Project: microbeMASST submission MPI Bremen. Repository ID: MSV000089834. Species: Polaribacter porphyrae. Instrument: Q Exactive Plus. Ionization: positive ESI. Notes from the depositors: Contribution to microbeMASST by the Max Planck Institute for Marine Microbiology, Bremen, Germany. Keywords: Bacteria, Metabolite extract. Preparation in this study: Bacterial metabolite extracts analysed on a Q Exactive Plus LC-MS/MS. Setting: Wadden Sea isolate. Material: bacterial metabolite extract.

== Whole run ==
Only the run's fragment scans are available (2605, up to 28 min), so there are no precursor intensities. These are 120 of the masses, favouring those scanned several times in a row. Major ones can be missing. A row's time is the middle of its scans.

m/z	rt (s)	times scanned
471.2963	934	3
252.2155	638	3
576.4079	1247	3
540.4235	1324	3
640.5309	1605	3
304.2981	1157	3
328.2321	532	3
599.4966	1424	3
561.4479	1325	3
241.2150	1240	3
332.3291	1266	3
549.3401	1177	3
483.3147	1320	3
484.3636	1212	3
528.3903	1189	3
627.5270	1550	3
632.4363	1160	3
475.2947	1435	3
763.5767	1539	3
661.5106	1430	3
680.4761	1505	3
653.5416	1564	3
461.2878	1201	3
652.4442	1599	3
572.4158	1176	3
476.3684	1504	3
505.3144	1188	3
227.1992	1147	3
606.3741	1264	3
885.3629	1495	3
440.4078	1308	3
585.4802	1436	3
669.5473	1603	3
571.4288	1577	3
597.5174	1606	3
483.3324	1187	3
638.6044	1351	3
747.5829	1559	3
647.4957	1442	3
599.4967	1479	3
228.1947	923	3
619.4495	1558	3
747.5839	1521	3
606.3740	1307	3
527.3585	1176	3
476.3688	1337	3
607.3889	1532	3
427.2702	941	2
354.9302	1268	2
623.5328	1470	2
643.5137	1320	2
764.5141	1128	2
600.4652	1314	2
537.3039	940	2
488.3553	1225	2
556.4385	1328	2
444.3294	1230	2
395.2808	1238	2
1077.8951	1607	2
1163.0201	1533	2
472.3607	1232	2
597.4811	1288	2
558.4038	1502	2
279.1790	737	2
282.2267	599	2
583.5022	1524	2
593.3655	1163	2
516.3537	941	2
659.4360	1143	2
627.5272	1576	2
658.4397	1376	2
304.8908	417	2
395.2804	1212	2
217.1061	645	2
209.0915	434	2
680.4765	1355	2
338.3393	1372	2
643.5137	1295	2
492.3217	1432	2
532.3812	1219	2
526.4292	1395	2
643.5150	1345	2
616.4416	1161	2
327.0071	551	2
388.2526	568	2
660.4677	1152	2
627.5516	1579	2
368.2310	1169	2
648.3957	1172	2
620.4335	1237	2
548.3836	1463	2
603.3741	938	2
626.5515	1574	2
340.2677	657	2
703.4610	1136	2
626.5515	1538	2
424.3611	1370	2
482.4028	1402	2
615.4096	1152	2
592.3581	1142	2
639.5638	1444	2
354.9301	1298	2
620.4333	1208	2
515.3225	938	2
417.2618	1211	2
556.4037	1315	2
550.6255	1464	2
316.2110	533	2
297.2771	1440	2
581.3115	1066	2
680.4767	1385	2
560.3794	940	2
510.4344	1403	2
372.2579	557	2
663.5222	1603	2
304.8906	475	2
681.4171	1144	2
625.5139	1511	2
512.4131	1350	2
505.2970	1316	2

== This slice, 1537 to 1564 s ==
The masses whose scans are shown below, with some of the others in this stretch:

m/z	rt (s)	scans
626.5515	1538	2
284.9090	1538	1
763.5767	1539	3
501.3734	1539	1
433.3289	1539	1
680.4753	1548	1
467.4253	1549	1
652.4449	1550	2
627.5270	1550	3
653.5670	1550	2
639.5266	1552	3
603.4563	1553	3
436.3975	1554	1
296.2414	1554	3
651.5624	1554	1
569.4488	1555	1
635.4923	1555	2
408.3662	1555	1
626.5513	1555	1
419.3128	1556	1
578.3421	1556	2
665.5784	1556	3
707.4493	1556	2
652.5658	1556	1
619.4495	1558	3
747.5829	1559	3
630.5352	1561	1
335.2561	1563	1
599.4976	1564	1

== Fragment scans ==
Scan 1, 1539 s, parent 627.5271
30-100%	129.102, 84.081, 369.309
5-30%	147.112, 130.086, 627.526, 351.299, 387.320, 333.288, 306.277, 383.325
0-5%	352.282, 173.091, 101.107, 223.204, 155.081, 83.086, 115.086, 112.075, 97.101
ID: C36H71N2O6+; most likely C36H70N2O6 as [M+H]+. No structure assigned. Likely class: Carboxylic acids and derivatives.
Fragment ions: m/z 627.526 precursor | m/z 333.288 C21H37N2O+ | m/z 173.091 C7H13N2O3+ | m/z 147.112 C6H15N2O2+ | m/z 130.086 C6H12NO2+ | m/z 129.102 C6H13N2O+ | m/z 84.081 C5H10N+

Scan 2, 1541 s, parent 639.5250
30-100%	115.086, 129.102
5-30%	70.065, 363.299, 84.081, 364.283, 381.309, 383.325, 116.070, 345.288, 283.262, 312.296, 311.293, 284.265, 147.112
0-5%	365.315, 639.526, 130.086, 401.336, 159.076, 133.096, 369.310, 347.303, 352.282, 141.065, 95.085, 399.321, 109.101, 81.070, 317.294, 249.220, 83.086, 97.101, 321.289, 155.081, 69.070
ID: Best ion formula, uncertain: C37H71N2O6+. A better scan would help confirm this.
Fragment ions: m/z 639.526 precursor | m/z 401.336 C22H45N2O4+ | m/z 383.325 C22H43N2O3+ | m/z 381.309 C22H41N2O3+ | m/z 365.315 C22H41N2O2+ | m/z 364.283 C22H38NO3+ | m/z 345.288 C22H37N2O+ | m/z 311.293 C20H39O2+ | m/z 283.262 C18H35O2+ | m/z 159.076 C6H11N2O3+ | m/z 147.112 C6H15N2O2+ | m/z 130.086 C6H12NO2+ | m/z 129.102 C6H13N2O+ | m/z 116.070 C5H10NO2+ | m/z 115.086 C5H11N2O+ | m/z 84.081 C5H10N+ | m/z 70.065 C4H8N+

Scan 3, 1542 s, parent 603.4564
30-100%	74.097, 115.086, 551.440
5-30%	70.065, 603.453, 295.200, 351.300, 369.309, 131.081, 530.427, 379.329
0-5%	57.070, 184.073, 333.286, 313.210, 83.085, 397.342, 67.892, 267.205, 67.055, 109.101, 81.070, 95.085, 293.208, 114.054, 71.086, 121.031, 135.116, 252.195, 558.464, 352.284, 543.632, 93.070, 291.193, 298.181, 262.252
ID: Fragments with one fitting formula: 131.081 C5H11N2O2+, 115.086 C5H11N2O+, 74.097 C4H12N+, 70.065 C4H8N+. Formula: undetermined. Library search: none.

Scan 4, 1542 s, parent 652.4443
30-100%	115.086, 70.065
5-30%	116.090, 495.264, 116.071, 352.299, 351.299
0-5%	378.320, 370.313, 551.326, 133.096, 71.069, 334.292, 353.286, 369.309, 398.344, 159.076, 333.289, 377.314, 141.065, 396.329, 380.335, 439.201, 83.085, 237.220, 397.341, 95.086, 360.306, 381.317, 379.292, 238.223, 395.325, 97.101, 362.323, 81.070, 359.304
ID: Fragments with one fitting formula: 116.071 C5H10NO2+, 115.086 C5H11N2O+, 70.065 C4H8N+. Formula: undetermined. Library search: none.

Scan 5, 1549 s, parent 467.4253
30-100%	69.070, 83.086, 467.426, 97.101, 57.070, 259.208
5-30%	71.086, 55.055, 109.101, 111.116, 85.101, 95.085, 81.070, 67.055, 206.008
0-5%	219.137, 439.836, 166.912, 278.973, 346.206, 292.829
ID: Fragments with one fitting formula: 111.116 C8H15+, 109.101 C8H13+, 97.101 C7H13+, 95.085 C7H11+, 85.101 C6H13+, 83.086 C6H11+, 81.070 C6H9+, 69.070 C5H9+, 67.055 C5H7+. Candidate ion formulas, none certain: C30H59OS+, score 0.38. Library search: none.

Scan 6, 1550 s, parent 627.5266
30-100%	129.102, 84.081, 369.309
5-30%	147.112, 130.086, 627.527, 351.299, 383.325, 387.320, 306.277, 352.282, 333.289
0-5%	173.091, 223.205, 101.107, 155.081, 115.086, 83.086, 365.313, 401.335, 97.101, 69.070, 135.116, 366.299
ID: C36H71N2O6+; most likely C36H70N2O6 as [M+H]+. No structure assigned. Likely class: Carboxylic acids and derivatives.
Fragment ions: m/z 627.527 precursor | m/z 387.320 C21H43N2O4+ | m/z 383.325 C22H43N2O3+ | m/z 369.309 C21H41N2O3+ | m/z 333.289 C21H37N2O+ | m/z 223.205 C15H27O+ | m/z 173.091 C7H13N2O3+ | m/z 147.112 C6H15N2O2+ | m/z 130.086 C6H12NO2+ | m/z 129.102 C6H13N2O+ | m/z 84.081 C5H10N+

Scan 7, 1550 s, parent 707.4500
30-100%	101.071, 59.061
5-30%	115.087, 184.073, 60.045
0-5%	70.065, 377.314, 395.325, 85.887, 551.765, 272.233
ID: Fragments with one fitting formula: 115.087 C5H11N2O+, 101.071 C4H9N2O+. Formula: undetermined. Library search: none.

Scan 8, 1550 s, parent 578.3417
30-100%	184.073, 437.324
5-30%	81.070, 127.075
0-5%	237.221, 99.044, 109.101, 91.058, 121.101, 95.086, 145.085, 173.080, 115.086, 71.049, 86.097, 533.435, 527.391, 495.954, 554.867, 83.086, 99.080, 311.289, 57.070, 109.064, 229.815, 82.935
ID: Ion formula C28H53NO9P+; adduct and structure open. Likely class: Glycerophospholipids.
Fragment ions: m/z 437.324 C26H45O5+ | m/z 184.073 C5H15NO4P+ | m/z 127.075 C7H11O2+ | m/z 81.070 C6H9+

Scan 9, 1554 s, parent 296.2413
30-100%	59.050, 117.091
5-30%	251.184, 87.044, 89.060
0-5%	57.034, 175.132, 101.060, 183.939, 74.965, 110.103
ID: C14H34NO5+; most likely C14H30O5 as [M+NH4]+. No structure assigned.
Candidates for C14H30O5 [M+NH4]+, with the chance of each: CCOCC(C)OCC(C)OCC(C)OCC(C)O: 0.27 | 2-[2-[2-(2-ethoxypropoxy)propoxy]propoxy]propan-1-ol, CCOC(C)COC(C)COC(C)COC(C)CO: 0.08 | CCOCCCOCCCOCCCOCCCO (in silico): 0.03 | not listed: 0.62
Fragment ions: m/z 117.091 C6H13O2+ | m/z 89.060 C4H9O2+ | m/z 87.044 C4H7O2+ | m/z 59.050 C3H7O+ | m/z 57.034 C3H5O+

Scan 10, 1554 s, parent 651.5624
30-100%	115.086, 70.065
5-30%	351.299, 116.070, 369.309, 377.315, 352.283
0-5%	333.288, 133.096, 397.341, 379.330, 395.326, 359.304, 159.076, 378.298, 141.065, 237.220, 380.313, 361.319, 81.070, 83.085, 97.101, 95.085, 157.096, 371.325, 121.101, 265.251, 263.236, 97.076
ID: Tentatively CCCCCCCCC=CCCCCCCCCCCCC(=O)OC(CCCCC)CCCCCC(=O)NC(CCCN)C(=O)O or a related isomer (C39H74N2O5, [M+H]+). Likely class: Carboxylic acids and derivatives.
Fragment ions: m/z 377.315 C23H41N2O2+ | m/z 369.309 C21H41N2O3+ | m/z 352.283 C21H38NO3+ | m/z 351.299 C21H39N2O2+ | m/z 333.288 C21H37N2O+ | m/z 116.070 C5H10NO2+ | m/z 115.086 C5H11N2O+ | m/z 70.065 C4H8N+

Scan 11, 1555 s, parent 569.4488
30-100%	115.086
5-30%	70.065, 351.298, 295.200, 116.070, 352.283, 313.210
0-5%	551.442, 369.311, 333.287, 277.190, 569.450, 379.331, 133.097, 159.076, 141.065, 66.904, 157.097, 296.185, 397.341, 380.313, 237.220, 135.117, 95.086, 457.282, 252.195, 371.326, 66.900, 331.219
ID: C32H61N2O6+; most likely C32H60N2O6 as [M+H]+. No structure assigned. Likely class: Carboxylic acids and derivatives.
Fragment ions: m/z 569.450 precursor | m/z 551.442 C32H59N2O5+ (H2O lost) | m/z 369.311 C21H41N2O3+ | m/z 352.283 C21H38NO3+ | m/z 295.200 C16H27N2O3+ | m/z 116.070 C5H10NO2+ | m/z 115.086 C5H11N2O+ | m/z 70.065 C4H8N+

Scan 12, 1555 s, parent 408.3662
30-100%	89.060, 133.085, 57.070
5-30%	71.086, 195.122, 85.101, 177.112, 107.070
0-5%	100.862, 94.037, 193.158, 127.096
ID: Tentatively 2-[2-[2-(2-tetradecoxyethoxy)ethoxy]ethoxy]ethanol, CCCCCCCCCCCCCCOCCOCCOCCOCCO or a related isomer (C22H46O5, [M+NH4]+). Likely class: Organooxygen compounds.
Candidates for C22H46O5 [M+NH4]+, with the chance of each: 2-[2-[2-(2-tetradecoxyethoxy)ethoxy]ethoxy]ethanol, CCCCCCCCCCCCCCOCCOCCOCCOCCO: 0.44 | not listed: 0.56
Fragment ions: m/z 195.122 C8H19O5+ | m/z 107.070 C4H11O3+ | m/z 85.101 C6H13+ | m/z 71.086 C5H11+ | m/z 57.070 C4H9+

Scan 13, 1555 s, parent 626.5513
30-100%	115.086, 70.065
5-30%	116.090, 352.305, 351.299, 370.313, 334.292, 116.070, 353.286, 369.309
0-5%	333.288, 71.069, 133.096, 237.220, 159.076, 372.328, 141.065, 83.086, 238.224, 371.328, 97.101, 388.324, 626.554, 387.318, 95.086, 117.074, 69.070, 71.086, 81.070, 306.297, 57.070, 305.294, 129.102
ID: Tentatively 5-amino-2-(9-undecanoyloxyhenicosanoylamino)pentanoic acid, CCCCCCCCCCCCC(CCCCCCCC(=O)NC(CCCN)C(=O)O)OC(=O)CCCCCCCCCC or a related isomer (C37H72N2O5, [M+H]+). Likely class: Carboxylic acids and derivatives. The selected precursor is its M+1 isotope peak.

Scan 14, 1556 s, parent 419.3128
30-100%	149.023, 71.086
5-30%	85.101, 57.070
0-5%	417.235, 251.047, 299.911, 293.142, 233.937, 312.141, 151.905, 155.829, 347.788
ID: Candidate ion formulas, none certain: C26H43O4+, score 0.86. The first would be C26H42O4 as [M+H]+. If C26H43O4+: assigned ions: 149.023 C8H5O3+, 85.101 C6H13+, 71.086 C5H11+, 57.070 C4H9+. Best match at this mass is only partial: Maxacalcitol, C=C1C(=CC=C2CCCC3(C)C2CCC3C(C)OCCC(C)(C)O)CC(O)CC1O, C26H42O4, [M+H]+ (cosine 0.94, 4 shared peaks).

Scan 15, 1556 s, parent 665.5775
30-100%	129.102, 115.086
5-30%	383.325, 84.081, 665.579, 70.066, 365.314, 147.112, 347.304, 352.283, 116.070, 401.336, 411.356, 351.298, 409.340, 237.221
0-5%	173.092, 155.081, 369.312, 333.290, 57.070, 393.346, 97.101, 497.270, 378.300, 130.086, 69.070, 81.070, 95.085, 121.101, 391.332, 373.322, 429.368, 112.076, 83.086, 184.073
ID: C40H77N2O5+; most likely C40H76N2O5 as [M+H]+. No structure assigned. Likely class: Carboxylic acids and derivatives.
Candidates for C40H76N2O5 [M+H]+, with the chance of each: CCCCCCCCC=CCCCCCCCC(=O)OC(CCCCCCCC)CCCCCCCC(=O)NC(CCCN)C(=O)O: 0.07 | CCCCCCCCCCCCCC(CC(=O)NC(CCCN)C(=O)O)OC(=O)CCCCCCCCCC1CC1CCCCCC: 0.06 | CCCCCCCCC=CCCCCCCCC(=O)OC(CCCCCCCCCCCCCC)CC(=O)NC(CCCN)C(=O)O (in silico): 0.06 | not listed: 0.81
Fragment ions: m/z 665.579 precursor | m/z 411.356 C24H47N2O3+ | m/z 401.336 C22H45N2O4+ | m/z 383.325 C22H43N2O3+ | m/z 365.314 C22H41N2O2+ | m/z 352.283 C21H38NO3+ | m/z 347.304 C22H39N2O+ | m/z 237.221 C16H29O+ | m/z 173.092 C7H13N2O3+ | m/z 155.081 C7H11N2O2+ | m/z 147.112 C6H15N2O2+ | m/z 129.102 C6H13N2O+ | m/z 116.070 C5H10NO2+ | m/z 115.086 C5H11N2O+ | m/z 84.081 C5H10N+ | m/z 70.066 C4H8N+

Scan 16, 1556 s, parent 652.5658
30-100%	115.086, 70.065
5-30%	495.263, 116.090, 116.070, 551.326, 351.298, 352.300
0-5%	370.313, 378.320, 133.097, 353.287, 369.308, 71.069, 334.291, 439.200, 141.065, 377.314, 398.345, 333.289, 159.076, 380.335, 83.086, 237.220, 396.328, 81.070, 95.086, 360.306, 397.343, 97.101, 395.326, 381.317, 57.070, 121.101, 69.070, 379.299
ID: Fragments with one fitting formula: 116.070 C5H10NO2+, 115.086 C5H11N2O+, 70.065 C4H8N+. Formula: undetermined. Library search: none.

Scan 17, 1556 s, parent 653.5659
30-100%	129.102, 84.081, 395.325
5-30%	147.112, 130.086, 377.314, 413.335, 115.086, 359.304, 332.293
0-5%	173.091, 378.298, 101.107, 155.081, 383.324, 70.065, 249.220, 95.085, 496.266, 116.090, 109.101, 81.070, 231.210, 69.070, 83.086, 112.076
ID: Fragments with one fitting formula: 147.112 C6H15N2O2+, 130.086 C6H12NO2+, 129.102 C6H13N2O+, 115.086 C5H11N2O+, 84.081 C5H10N+. Formula: undetermined. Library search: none.

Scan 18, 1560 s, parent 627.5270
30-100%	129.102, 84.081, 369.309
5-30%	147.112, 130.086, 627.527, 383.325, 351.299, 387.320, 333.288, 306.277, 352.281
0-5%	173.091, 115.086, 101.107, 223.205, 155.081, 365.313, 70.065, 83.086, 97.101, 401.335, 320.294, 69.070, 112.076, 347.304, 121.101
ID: C36H71N2O6+; most likely C36H70N2O6 as [M+H]+. No structure assigned. Likely class: Carboxylic acids and derivatives.
Fragment ions: m/z 627.527 precursor | m/z 387.320 C21H43N2O4+ | m/z 383.325 C22H43N2O3+ | m/z 369.309 C21H41N2O3+ | m/z 351.299 C21H39N2O2+ | m/z 333.288 C21H37N2O+ | m/z 173.091 C7H13N2O3+ | m/z 147.112 C6H15N2O2+ | m/z 130.086 C6H12NO2+ | m/z 129.102 C6H13N2O+ | m/z 115.086 C5H11N2O+ | m/z 101.107 C5H13N2+ | m/z 84.081 C5H10N+

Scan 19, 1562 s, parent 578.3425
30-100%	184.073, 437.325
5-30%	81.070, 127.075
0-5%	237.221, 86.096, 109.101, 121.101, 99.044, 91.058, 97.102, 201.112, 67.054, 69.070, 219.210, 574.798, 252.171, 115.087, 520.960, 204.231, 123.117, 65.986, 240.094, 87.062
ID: Ion formula C28H53NO9P+; adduct and structure open. Likely class: Glycerophospholipids.
Fragment ions: m/z 437.325 C26H45O5+ | m/z 184.073 C5H15NO4P+ | m/z 127.075 C7H11O2+ | m/z 81.070 C6H9+

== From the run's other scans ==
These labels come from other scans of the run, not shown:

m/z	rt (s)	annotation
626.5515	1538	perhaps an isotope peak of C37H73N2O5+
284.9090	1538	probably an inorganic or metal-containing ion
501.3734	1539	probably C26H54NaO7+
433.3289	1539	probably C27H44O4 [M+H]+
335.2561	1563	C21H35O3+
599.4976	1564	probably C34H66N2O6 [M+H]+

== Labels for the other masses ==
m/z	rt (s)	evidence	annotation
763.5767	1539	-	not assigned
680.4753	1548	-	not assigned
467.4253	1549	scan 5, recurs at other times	not assigned (perhaps background, or a peak's tail)
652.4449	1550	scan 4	not assigned
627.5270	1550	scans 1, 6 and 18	probably C36H70N2O6 [M+H]+
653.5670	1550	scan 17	not assigned
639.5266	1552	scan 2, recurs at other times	tentatively C37H71N2O6+ (perhaps background, or a peak's tail)
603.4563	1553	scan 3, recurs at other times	not assigned (perhaps background, or a peak's tail)
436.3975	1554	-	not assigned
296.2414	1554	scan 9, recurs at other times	probably C14H30O5 [M+NH4]+ (perhaps background, or a peak's tail)
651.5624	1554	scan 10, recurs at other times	tentatively CCCCCCCCC=CCCCCCCCCCCCC(=O)OC(CCCCC)CCCCCC(=O)NC(CCCN)C(=O)O or an isomer, C39H74N2O5 [M+H]+ (perhaps background, or a peak's tail)
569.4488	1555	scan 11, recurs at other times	probably C32H60N2O6 [M+H]+ (perhaps background, or a peak's tail)
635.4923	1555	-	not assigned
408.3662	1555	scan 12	tentatively 2-[2-[2-(2-tetradecoxyethoxy)ethoxy]ethoxy]ethanol or an isomer, C22H46O5 [M+NH4]+, usually a lab contaminant
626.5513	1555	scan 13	perhaps an isotope peak of C37H73N2O5+
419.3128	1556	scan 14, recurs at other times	not assigned (perhaps background, or a peak's tail)
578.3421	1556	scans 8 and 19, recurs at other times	C28H53NO9P+ (perhaps background, or a peak's tail)
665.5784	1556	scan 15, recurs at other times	probably C40H76N2O5 [M+H]+ (perhaps background, or a peak's tail)
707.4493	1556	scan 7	not assigned
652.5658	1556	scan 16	not assigned
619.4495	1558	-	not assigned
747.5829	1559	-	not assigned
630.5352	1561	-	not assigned